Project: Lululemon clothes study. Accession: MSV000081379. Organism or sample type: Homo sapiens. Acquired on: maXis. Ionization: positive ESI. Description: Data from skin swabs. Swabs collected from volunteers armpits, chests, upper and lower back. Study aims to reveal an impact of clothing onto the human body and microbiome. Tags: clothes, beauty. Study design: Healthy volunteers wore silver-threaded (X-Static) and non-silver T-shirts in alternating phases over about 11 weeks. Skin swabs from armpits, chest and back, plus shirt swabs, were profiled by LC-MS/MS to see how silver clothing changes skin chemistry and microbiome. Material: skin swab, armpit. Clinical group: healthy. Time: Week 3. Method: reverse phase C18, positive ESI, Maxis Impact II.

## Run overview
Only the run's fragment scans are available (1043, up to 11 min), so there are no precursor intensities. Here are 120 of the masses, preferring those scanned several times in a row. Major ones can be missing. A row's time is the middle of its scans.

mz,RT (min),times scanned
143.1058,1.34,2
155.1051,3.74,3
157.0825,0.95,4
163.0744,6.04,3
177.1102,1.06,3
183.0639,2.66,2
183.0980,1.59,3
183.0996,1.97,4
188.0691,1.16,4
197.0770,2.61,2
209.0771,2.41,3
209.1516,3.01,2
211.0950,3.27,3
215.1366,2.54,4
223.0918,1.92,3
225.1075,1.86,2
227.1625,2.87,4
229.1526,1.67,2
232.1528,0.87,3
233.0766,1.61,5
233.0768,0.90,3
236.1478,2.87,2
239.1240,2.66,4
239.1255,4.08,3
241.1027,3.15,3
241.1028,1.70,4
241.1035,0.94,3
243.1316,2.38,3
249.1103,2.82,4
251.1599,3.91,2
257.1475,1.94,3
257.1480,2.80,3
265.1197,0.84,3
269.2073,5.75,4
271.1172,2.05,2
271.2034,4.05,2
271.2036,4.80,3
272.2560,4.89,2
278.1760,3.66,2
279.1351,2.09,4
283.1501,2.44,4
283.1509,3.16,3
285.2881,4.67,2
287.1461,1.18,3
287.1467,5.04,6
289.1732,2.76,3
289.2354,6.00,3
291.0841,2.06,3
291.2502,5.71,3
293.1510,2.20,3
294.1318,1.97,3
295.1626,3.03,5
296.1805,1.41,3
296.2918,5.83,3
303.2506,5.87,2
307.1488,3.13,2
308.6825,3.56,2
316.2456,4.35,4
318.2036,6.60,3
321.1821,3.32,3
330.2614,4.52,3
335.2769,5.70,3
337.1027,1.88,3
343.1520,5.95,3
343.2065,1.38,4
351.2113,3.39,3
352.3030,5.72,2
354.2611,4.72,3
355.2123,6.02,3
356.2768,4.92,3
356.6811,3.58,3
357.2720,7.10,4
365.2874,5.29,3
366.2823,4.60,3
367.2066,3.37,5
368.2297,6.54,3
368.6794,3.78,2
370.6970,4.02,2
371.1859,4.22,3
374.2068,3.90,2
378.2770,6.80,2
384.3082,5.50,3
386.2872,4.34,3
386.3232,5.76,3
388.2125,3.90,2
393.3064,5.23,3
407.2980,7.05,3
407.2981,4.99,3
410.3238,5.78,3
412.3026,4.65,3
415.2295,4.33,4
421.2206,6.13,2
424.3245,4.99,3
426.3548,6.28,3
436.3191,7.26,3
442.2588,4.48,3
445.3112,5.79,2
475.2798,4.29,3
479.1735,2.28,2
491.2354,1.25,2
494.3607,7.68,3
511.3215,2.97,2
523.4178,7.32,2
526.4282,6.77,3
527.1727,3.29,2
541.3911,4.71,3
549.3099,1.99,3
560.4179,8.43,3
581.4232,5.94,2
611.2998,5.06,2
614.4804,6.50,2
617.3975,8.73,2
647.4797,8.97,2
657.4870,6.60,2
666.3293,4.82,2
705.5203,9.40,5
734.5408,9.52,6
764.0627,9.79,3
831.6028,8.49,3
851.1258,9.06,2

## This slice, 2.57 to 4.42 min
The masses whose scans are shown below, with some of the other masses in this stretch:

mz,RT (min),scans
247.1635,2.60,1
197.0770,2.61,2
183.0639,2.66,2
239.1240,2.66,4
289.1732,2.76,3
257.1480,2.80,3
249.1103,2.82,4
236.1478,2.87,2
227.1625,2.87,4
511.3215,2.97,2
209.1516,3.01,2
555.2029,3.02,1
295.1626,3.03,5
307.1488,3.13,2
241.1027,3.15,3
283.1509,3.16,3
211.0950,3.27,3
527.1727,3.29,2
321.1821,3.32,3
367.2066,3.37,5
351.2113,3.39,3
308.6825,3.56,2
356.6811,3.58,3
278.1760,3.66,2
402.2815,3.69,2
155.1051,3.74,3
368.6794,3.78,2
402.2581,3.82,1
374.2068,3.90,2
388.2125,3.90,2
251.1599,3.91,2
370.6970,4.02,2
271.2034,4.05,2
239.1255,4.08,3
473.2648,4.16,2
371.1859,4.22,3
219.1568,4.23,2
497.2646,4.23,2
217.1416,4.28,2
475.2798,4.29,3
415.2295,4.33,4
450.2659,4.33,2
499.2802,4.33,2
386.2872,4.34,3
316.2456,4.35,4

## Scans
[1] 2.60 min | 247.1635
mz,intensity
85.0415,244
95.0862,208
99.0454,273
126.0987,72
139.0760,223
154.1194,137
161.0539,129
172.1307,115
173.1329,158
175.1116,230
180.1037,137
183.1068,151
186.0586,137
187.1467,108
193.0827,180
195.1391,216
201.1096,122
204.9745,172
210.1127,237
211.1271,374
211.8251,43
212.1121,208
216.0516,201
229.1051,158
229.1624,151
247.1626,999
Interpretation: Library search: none. Formula: undetermined. Losses from the precursor: C2H5NO2 to 172.1307. Small ions: 95.0862 C7H11+.

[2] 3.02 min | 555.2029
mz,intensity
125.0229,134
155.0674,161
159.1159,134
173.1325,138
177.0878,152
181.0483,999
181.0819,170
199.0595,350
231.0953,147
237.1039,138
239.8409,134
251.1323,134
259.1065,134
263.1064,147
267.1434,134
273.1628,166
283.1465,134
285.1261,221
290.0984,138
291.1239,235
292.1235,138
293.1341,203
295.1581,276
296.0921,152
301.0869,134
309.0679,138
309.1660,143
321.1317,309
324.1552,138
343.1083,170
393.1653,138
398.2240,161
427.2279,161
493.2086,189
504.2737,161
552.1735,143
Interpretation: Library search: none. Candidate ion formulas, none certain: C21H35N2O15+, score 0.13. Losses from the precursor: C12H20O10 to 231.0953.

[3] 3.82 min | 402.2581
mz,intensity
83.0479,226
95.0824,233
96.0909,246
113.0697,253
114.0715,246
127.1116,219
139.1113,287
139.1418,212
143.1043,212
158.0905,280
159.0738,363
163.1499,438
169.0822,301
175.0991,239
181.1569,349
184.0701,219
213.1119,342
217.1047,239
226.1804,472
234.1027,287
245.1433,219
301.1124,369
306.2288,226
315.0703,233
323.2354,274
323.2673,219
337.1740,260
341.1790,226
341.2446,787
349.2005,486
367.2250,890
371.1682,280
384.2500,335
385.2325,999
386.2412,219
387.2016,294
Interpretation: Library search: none. Formula: undetermined. Losses from the precursor: NH3 to 385.2325, H2O to 384.2500, H2O + NH3 to 367.2250. Small ions: 163.1499 C12H19+.

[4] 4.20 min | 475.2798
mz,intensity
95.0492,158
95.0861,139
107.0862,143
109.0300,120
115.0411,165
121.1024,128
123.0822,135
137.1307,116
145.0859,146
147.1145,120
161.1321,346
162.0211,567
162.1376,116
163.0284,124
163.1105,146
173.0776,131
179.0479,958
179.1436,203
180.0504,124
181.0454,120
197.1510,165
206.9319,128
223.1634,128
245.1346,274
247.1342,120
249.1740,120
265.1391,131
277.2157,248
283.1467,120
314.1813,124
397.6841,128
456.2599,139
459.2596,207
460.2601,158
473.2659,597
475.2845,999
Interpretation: Ion C23H43N2O6S+, likely [M+H]+ of C23H42N2O6S; structure open. Confidence 0.74. Class: Carboxylic acids and derivatives. A better scan would help confirm this.

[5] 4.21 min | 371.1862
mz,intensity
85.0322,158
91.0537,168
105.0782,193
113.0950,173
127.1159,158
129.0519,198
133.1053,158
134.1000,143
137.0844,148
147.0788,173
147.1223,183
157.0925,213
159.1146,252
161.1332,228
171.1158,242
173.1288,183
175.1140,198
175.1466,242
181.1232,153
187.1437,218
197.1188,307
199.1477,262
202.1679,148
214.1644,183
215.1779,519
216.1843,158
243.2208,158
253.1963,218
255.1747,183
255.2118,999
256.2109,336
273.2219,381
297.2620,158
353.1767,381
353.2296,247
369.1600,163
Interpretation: Tentative composition C19H31O5S+. Confidence 0.61.

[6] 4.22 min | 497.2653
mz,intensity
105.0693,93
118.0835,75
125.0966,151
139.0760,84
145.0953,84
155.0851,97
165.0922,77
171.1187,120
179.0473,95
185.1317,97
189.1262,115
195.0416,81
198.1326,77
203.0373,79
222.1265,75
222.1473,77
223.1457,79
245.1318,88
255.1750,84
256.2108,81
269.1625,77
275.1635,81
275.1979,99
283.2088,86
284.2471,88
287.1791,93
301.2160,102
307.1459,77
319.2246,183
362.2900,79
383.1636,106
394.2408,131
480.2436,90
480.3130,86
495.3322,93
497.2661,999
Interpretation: Comes out with scan 4, and together they fit one molecule, C23H42N2O6S, as [M+H]+ there and [M+Na]+ here. Going by this scan only: [M+H]+ of C25H40N2O6S; a weak lead is LTD4, CCCCCC=CCC=CC=CC=CC(SCC(N)C(=O)NCC(=O)O)C(O)CCCC(=O)O or something close to it. A better scan would help confirm this. Confidence 0.51.

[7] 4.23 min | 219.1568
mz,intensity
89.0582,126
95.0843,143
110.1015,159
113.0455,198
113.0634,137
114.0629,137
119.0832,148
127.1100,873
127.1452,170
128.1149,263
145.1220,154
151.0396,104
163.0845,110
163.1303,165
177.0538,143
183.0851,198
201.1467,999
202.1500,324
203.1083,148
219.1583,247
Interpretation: Composition C11H23O4+; not identified further. A better scan would help confirm this.

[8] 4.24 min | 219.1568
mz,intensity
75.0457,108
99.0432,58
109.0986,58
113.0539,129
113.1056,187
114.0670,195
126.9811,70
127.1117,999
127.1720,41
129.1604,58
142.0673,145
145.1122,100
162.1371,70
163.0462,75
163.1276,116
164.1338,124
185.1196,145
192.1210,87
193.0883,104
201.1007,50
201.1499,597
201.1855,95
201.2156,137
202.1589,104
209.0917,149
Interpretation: A weak lead: MG 8:0, C11H22O4, [M+H]+. Confidence 0.55.

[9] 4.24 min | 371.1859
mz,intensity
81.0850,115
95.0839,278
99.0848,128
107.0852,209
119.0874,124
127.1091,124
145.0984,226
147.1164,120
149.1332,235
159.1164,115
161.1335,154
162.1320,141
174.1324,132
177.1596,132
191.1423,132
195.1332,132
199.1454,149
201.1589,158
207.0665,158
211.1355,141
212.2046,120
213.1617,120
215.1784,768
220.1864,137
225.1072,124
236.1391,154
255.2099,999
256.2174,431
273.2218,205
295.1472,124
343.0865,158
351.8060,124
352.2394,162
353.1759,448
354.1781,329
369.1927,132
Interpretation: Tentative composition C19H31O5S+. Much of the strong signal is not assigned to this ion.

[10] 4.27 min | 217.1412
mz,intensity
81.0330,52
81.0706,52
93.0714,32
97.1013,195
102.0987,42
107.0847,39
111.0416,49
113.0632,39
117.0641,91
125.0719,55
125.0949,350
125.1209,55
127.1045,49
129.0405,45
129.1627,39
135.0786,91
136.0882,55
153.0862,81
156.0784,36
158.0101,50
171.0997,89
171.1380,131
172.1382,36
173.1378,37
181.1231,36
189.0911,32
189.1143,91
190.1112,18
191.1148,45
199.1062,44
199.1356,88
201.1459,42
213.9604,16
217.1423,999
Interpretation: Tentative composition C11H21O4+. Confidence 0.63.
Chance of each structure for C11H20O4 [M+H]+: azelaic acid monoethyl ester, CCOC(=O)CCCCCCCC(=O)O (20%); none of these (80%)

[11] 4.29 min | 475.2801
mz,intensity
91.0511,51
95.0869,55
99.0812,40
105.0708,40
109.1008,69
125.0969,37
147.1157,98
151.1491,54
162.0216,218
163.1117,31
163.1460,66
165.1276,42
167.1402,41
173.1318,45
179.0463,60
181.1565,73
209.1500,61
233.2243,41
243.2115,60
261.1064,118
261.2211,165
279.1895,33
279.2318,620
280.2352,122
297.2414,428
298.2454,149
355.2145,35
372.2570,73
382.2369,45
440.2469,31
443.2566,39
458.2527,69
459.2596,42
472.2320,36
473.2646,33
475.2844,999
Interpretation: Tentative composition C23H43N2O6S+. A better scan would help confirm this. Confidence 0.66.

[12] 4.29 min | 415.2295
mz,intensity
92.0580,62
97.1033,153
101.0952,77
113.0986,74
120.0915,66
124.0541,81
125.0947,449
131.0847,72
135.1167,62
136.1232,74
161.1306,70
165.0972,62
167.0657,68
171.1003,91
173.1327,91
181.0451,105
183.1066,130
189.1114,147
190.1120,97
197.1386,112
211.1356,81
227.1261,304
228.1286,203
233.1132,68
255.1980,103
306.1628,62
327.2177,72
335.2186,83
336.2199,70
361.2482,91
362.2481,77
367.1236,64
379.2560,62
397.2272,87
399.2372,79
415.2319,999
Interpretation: Composition C21H35O8+; not identified further. A better scan would help confirm this.

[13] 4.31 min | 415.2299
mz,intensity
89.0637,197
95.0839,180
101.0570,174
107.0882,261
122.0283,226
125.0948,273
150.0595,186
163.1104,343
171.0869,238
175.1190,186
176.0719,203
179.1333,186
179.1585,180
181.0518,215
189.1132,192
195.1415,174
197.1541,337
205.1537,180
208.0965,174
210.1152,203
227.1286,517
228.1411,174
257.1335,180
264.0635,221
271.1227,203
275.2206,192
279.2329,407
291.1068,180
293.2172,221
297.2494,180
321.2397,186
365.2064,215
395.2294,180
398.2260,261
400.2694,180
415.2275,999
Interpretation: Tentative composition C21H35O8+. A better scan would help confirm this. Much of the strong signal is not assigned to this ion.

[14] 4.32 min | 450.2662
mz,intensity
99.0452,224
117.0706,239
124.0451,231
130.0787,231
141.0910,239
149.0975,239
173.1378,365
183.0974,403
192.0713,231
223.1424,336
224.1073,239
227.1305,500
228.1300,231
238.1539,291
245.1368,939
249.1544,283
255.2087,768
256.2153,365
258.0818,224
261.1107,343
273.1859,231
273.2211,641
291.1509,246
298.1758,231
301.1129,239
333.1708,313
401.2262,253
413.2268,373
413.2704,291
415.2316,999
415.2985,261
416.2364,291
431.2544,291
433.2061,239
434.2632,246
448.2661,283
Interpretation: Composition C21H40NO9+; not identified further. Confidence 0.95. Class: Glycerolipids. A better scan would help confirm this.

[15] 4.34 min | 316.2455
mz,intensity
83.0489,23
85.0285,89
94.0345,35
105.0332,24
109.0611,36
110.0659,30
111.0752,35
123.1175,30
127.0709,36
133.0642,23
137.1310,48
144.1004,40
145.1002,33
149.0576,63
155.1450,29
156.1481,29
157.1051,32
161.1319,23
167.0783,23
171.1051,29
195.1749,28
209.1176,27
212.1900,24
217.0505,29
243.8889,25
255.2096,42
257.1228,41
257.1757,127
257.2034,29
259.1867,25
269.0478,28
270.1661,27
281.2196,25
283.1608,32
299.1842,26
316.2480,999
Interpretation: Composition C17H34NO4+; not identified further. A better scan would help confirm this.

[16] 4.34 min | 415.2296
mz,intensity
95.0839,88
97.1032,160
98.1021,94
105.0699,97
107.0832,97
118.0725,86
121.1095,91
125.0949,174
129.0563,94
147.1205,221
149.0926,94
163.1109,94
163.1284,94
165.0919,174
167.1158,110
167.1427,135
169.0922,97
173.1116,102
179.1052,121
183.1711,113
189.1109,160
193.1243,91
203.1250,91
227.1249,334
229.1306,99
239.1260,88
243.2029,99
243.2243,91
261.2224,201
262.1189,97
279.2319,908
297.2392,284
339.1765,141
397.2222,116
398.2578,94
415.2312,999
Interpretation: Tentative composition C21H35O8+. A better scan would help confirm this. Confidence 0.53.

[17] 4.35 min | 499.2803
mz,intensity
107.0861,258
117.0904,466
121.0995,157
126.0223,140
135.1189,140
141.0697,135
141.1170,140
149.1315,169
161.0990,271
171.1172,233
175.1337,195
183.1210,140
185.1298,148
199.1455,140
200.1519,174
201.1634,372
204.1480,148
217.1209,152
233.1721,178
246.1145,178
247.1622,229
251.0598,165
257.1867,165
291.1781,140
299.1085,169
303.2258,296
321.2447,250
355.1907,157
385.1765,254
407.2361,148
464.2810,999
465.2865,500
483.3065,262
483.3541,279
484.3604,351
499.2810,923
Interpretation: Ion C25H43N2O6S+, likely [M+H]+ of C25H42N2O6S; structure open. Confidence 0.75. Class: Carboxylic acids and derivatives. A better scan would help confirm this.

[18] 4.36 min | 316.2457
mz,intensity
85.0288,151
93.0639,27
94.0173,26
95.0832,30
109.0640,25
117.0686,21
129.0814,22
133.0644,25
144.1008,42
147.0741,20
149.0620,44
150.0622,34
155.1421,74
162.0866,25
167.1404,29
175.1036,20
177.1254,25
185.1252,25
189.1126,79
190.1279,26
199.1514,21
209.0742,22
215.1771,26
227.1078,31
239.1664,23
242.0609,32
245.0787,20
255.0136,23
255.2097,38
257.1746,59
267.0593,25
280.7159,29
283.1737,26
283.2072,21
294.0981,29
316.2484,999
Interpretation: Composition C17H34NO4+; not identified further. A better scan would help confirm this.

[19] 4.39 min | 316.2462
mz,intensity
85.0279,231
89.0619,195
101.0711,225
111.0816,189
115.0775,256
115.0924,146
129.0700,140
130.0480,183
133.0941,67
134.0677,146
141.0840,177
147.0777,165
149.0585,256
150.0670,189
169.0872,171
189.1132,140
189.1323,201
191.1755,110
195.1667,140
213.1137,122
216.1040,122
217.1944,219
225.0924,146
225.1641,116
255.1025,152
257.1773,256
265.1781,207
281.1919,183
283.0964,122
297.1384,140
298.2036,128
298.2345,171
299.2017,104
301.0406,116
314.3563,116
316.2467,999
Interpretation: Tentative composition C17H34NO4+. A better scan would help confirm this.

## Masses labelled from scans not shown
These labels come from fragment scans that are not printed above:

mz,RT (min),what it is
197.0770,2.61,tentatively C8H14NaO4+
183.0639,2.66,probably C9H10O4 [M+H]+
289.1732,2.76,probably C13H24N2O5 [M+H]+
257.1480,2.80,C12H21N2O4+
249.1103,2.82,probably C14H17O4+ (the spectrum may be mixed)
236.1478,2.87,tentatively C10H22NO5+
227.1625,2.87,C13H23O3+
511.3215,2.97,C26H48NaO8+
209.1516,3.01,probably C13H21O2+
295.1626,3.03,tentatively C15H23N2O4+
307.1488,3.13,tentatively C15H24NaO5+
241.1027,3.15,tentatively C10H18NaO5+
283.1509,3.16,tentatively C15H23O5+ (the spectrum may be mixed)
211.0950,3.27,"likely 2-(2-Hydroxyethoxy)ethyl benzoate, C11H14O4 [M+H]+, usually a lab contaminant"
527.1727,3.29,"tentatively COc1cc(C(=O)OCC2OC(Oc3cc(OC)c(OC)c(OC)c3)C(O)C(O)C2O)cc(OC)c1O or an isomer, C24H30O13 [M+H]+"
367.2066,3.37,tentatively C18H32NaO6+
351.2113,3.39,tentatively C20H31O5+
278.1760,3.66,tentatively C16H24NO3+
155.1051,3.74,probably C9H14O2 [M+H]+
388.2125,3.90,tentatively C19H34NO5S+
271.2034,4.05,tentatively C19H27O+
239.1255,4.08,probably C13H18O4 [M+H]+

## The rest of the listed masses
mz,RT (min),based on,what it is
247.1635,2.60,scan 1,unassigned
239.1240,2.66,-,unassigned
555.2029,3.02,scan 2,unassigned
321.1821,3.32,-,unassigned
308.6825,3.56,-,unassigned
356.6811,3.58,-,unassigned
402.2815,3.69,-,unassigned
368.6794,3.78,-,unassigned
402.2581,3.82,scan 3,unassigned
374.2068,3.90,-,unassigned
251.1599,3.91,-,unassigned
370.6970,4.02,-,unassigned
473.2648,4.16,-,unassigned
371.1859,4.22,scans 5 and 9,tentatively C19H31O5S+
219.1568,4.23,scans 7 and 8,"tentatively MG 8:0, C11H22O4 [M+H]+"
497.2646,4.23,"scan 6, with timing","tentatively LTD4 or an isomer, C25H40N2O6S [M+H]+, though it may just be [M+Na]+ of the molecule that gives 475.2798 (C23H42N2O6S)"
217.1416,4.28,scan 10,tentatively C11H21O4+
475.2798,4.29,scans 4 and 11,probably C23H42N2O6S [M+H]+
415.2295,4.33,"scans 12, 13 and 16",probably C21H35O8+
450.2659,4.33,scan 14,probably C21H40NO9+
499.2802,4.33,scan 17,probably C25H42N2O6S [M+H]+
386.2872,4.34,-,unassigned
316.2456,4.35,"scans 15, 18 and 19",probably C17H34NO4+